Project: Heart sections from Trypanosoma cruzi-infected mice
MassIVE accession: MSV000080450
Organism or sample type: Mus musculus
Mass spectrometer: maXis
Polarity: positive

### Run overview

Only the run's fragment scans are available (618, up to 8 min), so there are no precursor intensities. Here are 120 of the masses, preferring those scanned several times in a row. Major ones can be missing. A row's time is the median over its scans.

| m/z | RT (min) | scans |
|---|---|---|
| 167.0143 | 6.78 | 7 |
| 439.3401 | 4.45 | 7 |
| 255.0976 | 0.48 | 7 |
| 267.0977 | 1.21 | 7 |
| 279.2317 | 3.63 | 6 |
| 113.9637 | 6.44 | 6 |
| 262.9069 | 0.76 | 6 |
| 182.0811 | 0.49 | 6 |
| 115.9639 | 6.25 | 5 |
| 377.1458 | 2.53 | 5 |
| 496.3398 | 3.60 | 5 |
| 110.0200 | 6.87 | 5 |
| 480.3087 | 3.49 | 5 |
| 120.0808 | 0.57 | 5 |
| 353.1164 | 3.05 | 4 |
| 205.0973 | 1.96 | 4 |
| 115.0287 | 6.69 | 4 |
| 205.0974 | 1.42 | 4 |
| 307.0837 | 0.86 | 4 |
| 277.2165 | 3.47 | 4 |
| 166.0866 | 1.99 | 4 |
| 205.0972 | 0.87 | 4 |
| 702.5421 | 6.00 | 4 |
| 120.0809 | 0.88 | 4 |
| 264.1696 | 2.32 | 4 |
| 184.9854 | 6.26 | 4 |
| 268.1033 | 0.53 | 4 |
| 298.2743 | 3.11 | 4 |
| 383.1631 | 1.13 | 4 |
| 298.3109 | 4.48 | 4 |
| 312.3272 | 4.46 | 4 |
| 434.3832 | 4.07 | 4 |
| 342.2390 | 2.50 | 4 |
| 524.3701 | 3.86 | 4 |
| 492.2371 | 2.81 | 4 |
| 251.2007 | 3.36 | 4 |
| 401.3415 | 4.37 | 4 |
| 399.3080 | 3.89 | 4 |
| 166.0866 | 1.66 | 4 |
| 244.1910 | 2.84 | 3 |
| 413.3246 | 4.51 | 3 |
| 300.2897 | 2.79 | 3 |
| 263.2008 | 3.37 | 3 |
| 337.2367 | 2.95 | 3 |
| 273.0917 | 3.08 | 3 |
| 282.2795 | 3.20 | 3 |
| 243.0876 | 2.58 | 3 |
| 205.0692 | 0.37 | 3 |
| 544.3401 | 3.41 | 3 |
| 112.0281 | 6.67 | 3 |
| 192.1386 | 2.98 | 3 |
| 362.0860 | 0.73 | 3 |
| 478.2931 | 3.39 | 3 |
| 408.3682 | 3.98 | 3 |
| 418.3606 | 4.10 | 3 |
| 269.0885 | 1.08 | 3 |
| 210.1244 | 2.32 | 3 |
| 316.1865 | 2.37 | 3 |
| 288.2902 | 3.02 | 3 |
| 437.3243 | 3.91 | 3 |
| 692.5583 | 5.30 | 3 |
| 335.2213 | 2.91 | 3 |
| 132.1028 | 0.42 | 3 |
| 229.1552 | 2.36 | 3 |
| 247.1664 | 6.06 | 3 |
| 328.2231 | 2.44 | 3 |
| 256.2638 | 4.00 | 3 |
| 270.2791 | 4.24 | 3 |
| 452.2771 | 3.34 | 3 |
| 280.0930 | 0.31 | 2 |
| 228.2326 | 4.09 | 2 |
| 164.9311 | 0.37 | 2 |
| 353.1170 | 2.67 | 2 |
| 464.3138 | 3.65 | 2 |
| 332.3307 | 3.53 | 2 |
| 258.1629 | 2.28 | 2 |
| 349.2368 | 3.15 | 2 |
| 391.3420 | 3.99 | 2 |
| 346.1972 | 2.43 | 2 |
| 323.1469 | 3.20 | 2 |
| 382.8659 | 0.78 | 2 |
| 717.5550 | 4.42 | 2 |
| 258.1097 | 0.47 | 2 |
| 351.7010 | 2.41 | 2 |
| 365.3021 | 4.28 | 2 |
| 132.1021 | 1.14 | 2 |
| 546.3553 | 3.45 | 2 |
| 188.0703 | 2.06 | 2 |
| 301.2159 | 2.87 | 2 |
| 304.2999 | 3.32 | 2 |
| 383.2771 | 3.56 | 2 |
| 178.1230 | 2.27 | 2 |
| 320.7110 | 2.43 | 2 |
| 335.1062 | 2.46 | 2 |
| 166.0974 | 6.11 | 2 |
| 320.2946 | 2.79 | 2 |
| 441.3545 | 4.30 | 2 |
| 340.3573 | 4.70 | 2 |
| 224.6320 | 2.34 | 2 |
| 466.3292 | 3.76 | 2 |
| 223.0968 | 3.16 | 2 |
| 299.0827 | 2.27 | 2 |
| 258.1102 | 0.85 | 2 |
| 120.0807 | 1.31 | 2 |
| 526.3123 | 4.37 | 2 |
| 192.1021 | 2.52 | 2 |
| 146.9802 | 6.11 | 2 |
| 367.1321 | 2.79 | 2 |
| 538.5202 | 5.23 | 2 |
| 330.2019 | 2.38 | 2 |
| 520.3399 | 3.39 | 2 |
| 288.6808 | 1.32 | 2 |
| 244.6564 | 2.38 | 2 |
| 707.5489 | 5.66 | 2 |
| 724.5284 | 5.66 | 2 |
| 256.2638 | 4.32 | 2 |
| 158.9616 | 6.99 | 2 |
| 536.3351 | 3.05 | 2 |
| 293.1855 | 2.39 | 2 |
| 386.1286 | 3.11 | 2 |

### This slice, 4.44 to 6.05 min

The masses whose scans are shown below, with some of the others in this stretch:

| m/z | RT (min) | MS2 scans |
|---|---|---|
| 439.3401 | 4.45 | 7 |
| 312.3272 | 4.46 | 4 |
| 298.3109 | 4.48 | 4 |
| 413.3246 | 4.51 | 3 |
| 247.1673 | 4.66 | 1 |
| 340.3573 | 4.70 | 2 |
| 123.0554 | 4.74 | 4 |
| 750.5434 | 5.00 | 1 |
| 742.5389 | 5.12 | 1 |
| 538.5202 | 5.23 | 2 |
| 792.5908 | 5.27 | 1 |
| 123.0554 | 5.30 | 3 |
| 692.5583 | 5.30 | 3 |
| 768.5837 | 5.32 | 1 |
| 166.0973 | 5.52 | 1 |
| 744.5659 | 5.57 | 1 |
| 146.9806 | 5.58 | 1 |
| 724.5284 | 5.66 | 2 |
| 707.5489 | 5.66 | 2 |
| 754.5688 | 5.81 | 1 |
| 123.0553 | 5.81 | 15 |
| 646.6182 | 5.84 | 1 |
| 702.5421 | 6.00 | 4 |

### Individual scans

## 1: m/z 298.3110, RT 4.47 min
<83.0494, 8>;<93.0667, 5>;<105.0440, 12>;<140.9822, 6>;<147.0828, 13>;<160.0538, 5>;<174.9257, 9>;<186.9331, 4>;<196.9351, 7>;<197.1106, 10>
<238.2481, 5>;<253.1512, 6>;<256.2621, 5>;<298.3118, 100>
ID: Ion formula probably C19H40NO+. A better scan would help confirm this.

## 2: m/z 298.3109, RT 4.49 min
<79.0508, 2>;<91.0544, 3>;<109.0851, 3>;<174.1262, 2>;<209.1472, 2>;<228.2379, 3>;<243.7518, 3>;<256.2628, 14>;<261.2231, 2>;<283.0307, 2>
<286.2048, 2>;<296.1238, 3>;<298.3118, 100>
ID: Ion C19H40NO+, likely [M+H]+ of C19H39NO; structure open.

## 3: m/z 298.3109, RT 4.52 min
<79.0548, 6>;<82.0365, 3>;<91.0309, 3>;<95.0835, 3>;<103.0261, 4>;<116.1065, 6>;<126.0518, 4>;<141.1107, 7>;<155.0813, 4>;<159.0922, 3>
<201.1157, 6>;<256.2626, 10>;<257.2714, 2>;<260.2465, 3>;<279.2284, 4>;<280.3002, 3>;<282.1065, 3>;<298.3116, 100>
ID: Composition C19H40NO+; not identified further.

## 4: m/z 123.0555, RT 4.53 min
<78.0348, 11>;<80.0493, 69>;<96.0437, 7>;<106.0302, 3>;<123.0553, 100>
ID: Nicotinamide, NC(=O)c1cccnc1; C6H6N2O, [M+H]+. No standard was run.
Fragment ions: 123.0553 = C6H7N2O+ (precursor) | 96.0437 = C5H6NO+ (loss of HCN) | 80.0493 = C5H6N+ (loss of HNCO) | 78.0348 = C5H4N+ (loss of CH3NO)
Structure candidates for C6H6N2O [M+H]+, most likely first: Nicotinamide, NC(=O)c1cccnc1: 91% | none of these: 9%

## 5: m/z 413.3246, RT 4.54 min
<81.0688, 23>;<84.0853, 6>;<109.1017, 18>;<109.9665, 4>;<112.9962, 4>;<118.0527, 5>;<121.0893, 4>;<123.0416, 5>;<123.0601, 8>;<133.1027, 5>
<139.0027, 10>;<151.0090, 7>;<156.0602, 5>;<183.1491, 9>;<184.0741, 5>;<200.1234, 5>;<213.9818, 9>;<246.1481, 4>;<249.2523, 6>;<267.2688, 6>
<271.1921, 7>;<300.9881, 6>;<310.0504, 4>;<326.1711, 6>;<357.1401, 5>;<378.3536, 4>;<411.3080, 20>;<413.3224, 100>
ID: Losses from the precursor: C6H10O4 to 267.2688. Fragments with one fitting formula: 109.1017 C8H13+. No formula scored well. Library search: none.

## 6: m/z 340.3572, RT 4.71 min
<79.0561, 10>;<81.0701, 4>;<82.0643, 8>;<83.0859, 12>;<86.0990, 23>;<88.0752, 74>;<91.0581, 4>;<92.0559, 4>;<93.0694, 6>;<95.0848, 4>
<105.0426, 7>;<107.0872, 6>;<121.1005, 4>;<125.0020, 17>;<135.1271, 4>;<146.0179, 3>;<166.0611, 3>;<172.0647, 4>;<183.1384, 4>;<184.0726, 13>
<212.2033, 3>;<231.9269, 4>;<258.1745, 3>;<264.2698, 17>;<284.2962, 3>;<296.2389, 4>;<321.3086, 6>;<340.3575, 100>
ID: Ion formula probably C22H46NO+. A better scan would help confirm this.
Fragment ions: 340.3575 = C22H46NO+ (precursor) | 284.2962 = C18H38NO+ (loss of C4H8) | 121.1005 = C9H13+ | 95.0848 = C7H11+ | 93.0694 = C7H9+ | 88.0752 = C4H10NO+ | 83.0859 = C6H11+ | 82.0643 = C5H8N+ | 81.0701 = C6H9+
Structure candidates for C22H45NO [M+H]+, most likely first: Docosanamide, CCCCCCCCCCCCCCCCCCCCCC(N)=O: 10% | none of these: 90%

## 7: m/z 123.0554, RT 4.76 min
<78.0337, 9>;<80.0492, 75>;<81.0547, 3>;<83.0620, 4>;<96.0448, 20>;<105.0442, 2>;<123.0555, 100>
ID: Nicotinamide, NC(=O)c1cccnc1; C6H6N2O, [M+H]+. No standard was run.
Fragment ions: 123.0555 = C6H7N2O+ (precursor) | 96.0448 = C5H6NO+ (loss of HCN) | 80.0492 = C5H6N+ (loss of HNCO) | 78.0337 = C5H4N+ (loss of CH3NO)
Structure candidates for C6H6N2O [M+H]+, most likely first: Nicotinamide, NC(=O)c1cccnc1: 90% | none of these: 10%

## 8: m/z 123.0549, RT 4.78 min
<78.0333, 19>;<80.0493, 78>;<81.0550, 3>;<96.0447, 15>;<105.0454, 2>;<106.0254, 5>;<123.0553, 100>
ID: Nicotinamide, NC(=O)c1cccnc1; C6H6N2O, [M+H]+. No standard was run. Likely class: Pyridines and derivatives.
Fragment ions: 123.0553 = C6H7N2O+ (precursor) | 96.0447 = C5H6NO+ (loss of HCN) | 80.0493 = C5H6N+ (loss of HNCO) | 78.0333 = C5H4N+ (loss of CH3NO)
Structure candidates for C6H6N2O [M+H]+, most likely first: Nicotinamide, NC(=O)c1cccnc1: 91% | none of these: 9%

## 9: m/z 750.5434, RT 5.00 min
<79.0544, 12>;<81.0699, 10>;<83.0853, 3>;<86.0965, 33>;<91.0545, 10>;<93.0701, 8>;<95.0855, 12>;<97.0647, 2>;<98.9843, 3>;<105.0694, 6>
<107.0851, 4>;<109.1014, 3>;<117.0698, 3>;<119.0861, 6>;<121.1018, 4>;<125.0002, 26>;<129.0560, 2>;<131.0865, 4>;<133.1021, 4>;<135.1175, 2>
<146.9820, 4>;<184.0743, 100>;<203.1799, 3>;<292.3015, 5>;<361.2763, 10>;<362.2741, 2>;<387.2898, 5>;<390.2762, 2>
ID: Ion formula probably C43H77NO7P+.
Fragment ions: 387.2898 = C25H39O3+ | 292.3015 = C20H38N+ | 133.1021 = C10H13+ | 131.0865 = C10H11+ | 125.0002 = C2H6O4P+ | 119.0861 = C9H11+ | 107.0851 = C8H11+ | 105.0694 = C8H9+ | 95.0855 = C7H11+ | 93.0701 = C7H9+ | 91.0545 = C7H7+ | 86.0965 = C5H12N+ | 81.0699 = C6H9+ | 79.0544 = C6H7+

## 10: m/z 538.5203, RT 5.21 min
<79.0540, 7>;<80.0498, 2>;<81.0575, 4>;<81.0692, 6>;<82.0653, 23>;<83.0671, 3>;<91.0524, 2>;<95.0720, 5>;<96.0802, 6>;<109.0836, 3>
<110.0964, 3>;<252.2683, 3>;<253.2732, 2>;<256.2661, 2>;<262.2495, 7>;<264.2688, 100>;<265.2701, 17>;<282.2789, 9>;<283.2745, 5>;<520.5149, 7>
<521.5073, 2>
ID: [M+H]+ of Cer 18:1;O2/16:0, C34H67NO3 (rule-based lipid annotation).
Fragment ions: 282.2789 = C18H36NO+ | 264.2688 = C18H34N+ | 96.0802 = C6H10N+ | 82.0653 = C5H8N+ | 81.0692 = C6H9+ | 79.0540 = C6H7+

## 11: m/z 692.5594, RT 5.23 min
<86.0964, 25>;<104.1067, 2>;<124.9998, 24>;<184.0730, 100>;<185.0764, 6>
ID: Lipid: PC O-30:0 (C38H78NO7P, [M+H]+).
Fragment ions: 184.0730 = C5H15NO4P+ | 124.9998 = C2H6O4P+ | 86.0964 = C5H12N+

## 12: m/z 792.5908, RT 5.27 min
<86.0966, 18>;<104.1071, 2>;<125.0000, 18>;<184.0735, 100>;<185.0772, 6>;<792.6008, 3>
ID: [M+H]+ of PC O-38:6, C46H82NO7P (rule-based lipid annotation).
Fragment ions: 184.0735 = C5H15NO4P+ | 125.0000 = C2H6O4P+ | 86.0966 = C5H12N+

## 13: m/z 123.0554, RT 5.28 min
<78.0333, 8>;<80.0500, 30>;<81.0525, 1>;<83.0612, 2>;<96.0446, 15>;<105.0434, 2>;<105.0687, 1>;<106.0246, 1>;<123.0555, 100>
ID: Nicotinamide, NC(=O)c1cccnc1; C6H6N2O, [M+H]+. No standard was run.
Fragment ions: 123.0555 = C6H7N2O+ (precursor) | 96.0446 = C5H6NO+ (loss of HCN) | 80.0500 = C5H6N+ (loss of HNCO) | 78.0333 = C5H4N+ (loss of CH3NO)
Structure candidates for C6H6N2O [M+H]+, most likely first: Nicotinamide, NC(=O)c1cccnc1: 90% | none of these: 10%

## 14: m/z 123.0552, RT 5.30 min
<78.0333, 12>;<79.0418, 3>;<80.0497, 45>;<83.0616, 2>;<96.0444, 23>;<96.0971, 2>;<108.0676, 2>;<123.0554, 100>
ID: Likely Nicotinamide, NC(=O)c1cccnc1 (C6H6N2O, [M+H]+).
Fragment ions: 123.0554 = C6H7N2O+ (precursor) | 96.0444 = C5H6NO+ (loss of HCN) | 80.0497 = C5H6N+ (loss of HNCO) | 78.0333 = C5H4N+ (loss of CH3NO)
Structure candidates for C6H6N2O [M+H]+, most likely first: Nicotinamide, NC(=O)c1cccnc1: 89% | none of these: 11%

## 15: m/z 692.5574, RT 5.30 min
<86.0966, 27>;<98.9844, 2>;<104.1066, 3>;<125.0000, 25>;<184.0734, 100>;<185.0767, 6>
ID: ether phosphatidylcholine; PC O-30:0; C38H78NO7P; [M+H]+.
Fragment ions: 184.0734 = C5H15NO4P+ | 125.0000 = C2H6O4P+ | 86.0966 = C5H12N+

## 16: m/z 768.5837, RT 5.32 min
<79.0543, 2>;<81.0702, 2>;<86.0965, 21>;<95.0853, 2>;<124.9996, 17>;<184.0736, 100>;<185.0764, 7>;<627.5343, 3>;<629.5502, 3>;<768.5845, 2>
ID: Composition C44H83NO7P+; not identified further.
Fragment ions: 768.5845 = C44H83NO7P+ (precursor) | 184.0736 = C5H15NO4P+ | 124.9996 = C2H6O4P+ | 86.0965 = C5H12N+

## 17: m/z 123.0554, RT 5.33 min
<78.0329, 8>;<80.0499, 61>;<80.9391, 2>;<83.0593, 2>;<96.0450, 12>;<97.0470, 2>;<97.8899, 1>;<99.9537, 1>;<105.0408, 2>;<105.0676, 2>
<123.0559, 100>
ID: Likely Nicotinamide, NC(=O)c1cccnc1 (C6H6N2O, [M+H]+).
Fragment ions: 123.0559 = C6H7N2O+ (precursor) | 96.0450 = C5H6NO+ (loss of HCN) | 80.0499 = C5H6N+ (loss of HNCO) | 78.0329 = C5H4N+ (loss of CH3NO)
Structure candidates for C6H6N2O [M+H]+, most likely first: Nicotinamide, NC(=O)c1cccnc1: 89% | none of these: 11%

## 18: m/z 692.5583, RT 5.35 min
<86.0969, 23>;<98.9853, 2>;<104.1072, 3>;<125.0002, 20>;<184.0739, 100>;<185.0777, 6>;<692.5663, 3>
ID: ether phosphatidylcholine; PC O-30:0; C38H78NO7P; [M+H]+.
Fragment ions: 692.5663 = C38H79NO7P+ (precursor) | 184.0739 = C5H15NO4P+ | 125.0002 = C2H6O4P+ | 86.0969 = C5H12N+

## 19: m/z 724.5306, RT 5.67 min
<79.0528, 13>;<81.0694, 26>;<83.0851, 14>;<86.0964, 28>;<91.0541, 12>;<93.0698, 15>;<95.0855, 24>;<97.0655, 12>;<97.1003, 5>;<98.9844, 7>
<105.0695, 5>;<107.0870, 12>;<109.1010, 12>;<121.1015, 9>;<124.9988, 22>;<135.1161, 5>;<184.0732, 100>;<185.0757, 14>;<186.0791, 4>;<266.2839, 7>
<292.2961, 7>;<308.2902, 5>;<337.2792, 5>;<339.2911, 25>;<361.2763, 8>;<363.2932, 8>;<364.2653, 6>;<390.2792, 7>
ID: Ion formula probably C41H75NO7P+.
Fragment ions: 364.2653 = C25H34NO+ | 339.2911 = C21H39O3+ | 266.2839 = C18H36N+ | 184.0732 = C5H15NO4P+ | 135.1161 = C10H15+ | 124.9988 = C2H6O4P+ | 121.1015 = C9H13+ | 109.1010 = C8H13+ | 105.0695 = C8H9+ | 98.9844 = H4O4P+ | 97.1003 = C7H13+ | 97.0655 = C6H9O+ | 95.0855 = C7H11+ | 93.0698 = C7H9+ | 91.0541 = C7H7+ | 86.0964 = C5H12N+ | 83.0851 = C6H11+ | 81.0694 = C6H9+

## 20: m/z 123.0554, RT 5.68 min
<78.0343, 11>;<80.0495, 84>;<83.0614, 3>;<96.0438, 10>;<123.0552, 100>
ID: Likely Nicotinamide, NC(=O)c1cccnc1 (C6H6N2O, [M+H]+).
Fragment ions: 123.0552 = C6H7N2O+ (precursor) | 96.0438 = C5H6NO+ (loss of HCN) | 80.0495 = C5H6N+ (loss of HNCO) | 78.0343 = C5H4N+ (loss of CH3NO)
Structure candidates for C6H6N2O [M+H]+, most likely first: Nicotinamide, NC(=O)c1cccnc1: 89% | none of these: 11%

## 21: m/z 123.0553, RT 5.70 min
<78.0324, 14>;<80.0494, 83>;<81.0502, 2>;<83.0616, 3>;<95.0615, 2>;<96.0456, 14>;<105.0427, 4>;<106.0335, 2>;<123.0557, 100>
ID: Likely Nicotinamide, NC(=O)c1cccnc1 (C6H6N2O, [M+H]+). A better scan would help confirm this.
Fragment ions: 123.0557 = C6H7N2O+ (precursor) | 80.0494 = C5H6N+ (loss of HNCO)
Structure candidates for C6H6N2O [M+H]+, most likely first: Nicotinamide, NC(=O)c1cccnc1: 82% | Isonicotinamide, NC(=O)c1ccncc1: 5% | none of these: 13%

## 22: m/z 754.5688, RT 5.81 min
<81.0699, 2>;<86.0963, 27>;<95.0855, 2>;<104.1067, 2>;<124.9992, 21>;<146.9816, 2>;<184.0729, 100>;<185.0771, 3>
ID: Ion formula probably C43H81NO7P+.
Fragment ions: 184.0729 = C5H15NO4P+ | 124.9992 = C2H6O4P+ | 86.0963 = C5H12N+

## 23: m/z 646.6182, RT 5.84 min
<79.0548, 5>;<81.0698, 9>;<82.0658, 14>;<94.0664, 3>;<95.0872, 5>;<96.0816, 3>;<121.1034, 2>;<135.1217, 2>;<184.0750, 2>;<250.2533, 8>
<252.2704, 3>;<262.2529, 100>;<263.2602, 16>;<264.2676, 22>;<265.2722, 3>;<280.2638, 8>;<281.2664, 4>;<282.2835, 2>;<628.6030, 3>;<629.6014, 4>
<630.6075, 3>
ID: Ion C42H80NO3+, likely [M+H]+ of C42H79NO3; structure open.
Fragment ions: 280.2638 = C18H34NO+ | 264.2676 = C18H34N+ | 262.2529 = C18H32N+ | 250.2533 = C17H32N+ | 82.0658 = C5H8N+ | 81.0698 = C6H9+ | 79.0548 = C6H7+

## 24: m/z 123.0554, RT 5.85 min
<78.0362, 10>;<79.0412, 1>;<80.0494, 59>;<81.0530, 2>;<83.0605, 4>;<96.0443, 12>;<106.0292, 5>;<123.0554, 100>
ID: Nicotinamide, NC(=O)c1cccnc1; C6H6N2O, [M+H]+. No standard was run. Likely class: Pyridines and derivatives.
Fragment ions: 123.0554 = C6H7N2O+ (precursor) | 106.0292 = C6H4NO+ (loss of NH3) | 96.0443 = C5H6NO+ (loss of HCN) | 80.0494 = C5H6N+ (loss of HNCO)
Structure candidates for C6H6N2O [M+H]+, most likely first: Nicotinamide, NC(=O)c1cccnc1: 90% | none of these: 10%

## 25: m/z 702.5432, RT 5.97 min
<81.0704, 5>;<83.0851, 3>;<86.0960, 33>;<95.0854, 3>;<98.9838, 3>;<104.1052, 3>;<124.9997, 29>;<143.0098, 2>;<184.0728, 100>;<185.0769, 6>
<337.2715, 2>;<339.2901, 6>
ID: Composition C39H77NO7P+; not identified further. Likely class: Glycerophospholipids.
Fragment ions: 339.2901 = C21H39O3+ | 184.0728 = C5H15NO4P+ | 124.9997 = C2H6O4P+ | 86.0960 = C5H12N+ | 81.0704 = C6H9+

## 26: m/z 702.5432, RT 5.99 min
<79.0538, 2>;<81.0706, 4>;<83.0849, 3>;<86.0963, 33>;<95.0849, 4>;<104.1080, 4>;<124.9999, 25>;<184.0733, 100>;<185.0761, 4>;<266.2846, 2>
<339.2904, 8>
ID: Composition C39H77NO7P+; not identified further.
Fragment ions: 339.2904 = C21H39O3+ | 184.0733 = C5H15NO4P+ | 124.9999 = C2H6O4P+ | 86.0963 = C5H12N+

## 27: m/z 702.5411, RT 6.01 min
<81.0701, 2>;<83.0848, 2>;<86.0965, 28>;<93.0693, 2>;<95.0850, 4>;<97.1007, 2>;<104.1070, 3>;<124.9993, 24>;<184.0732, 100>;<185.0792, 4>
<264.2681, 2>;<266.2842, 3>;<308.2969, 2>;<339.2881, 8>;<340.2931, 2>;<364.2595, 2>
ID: Composition C39H77NO7P+; not identified further.
Fragment ions: 339.2881 = C21H39O3+ | 184.0732 = C5H15NO4P+ | 124.9993 = C2H6O4P+ | 95.0850 = C7H11+ | 86.0965 = C5H12N+

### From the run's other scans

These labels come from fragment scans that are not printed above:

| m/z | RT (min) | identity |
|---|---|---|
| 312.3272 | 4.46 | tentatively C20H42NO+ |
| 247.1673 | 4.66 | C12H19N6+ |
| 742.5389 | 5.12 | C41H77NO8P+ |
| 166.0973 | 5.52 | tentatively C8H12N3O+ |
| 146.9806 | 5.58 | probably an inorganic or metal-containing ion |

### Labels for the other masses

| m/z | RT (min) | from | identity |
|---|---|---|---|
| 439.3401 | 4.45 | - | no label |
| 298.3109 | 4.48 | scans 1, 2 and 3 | probably C19H39NO [M+H]+ |
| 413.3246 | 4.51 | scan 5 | no label |
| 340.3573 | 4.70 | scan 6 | tentatively C22H46NO+ |
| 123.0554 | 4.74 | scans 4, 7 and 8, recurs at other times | Nicotinamide, C6H6N2O [M+H]+ (perhaps background, or a peak's tail) |
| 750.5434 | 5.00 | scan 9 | tentatively C43H77NO7P+ |
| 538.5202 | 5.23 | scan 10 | Cer 18:1;O2/16:0, C34H67NO3 [M+H]+ |
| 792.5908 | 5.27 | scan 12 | PC O-38:6, C46H82NO7P [M+H]+ |
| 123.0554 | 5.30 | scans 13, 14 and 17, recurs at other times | Nicotinamide, C6H6N2O [M+H]+ (perhaps background, or a peak's tail) |
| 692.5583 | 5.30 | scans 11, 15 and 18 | PC O-30:0, C38H78NO7P [M+H]+ |
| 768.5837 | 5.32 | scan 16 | C44H83NO7P+ |
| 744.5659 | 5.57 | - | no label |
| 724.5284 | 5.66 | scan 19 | tentatively C41H75NO7P+ |
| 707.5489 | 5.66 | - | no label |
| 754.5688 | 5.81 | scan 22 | tentatively C43H81NO7P+ |
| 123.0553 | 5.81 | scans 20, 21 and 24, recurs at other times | likely Nicotinamide, C6H6N2O [M+H]+ (perhaps background, or a peak's tail) |
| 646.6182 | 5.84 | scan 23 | probably C42H79NO3 [M+H]+ |
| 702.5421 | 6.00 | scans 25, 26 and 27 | C39H77NO7P+ |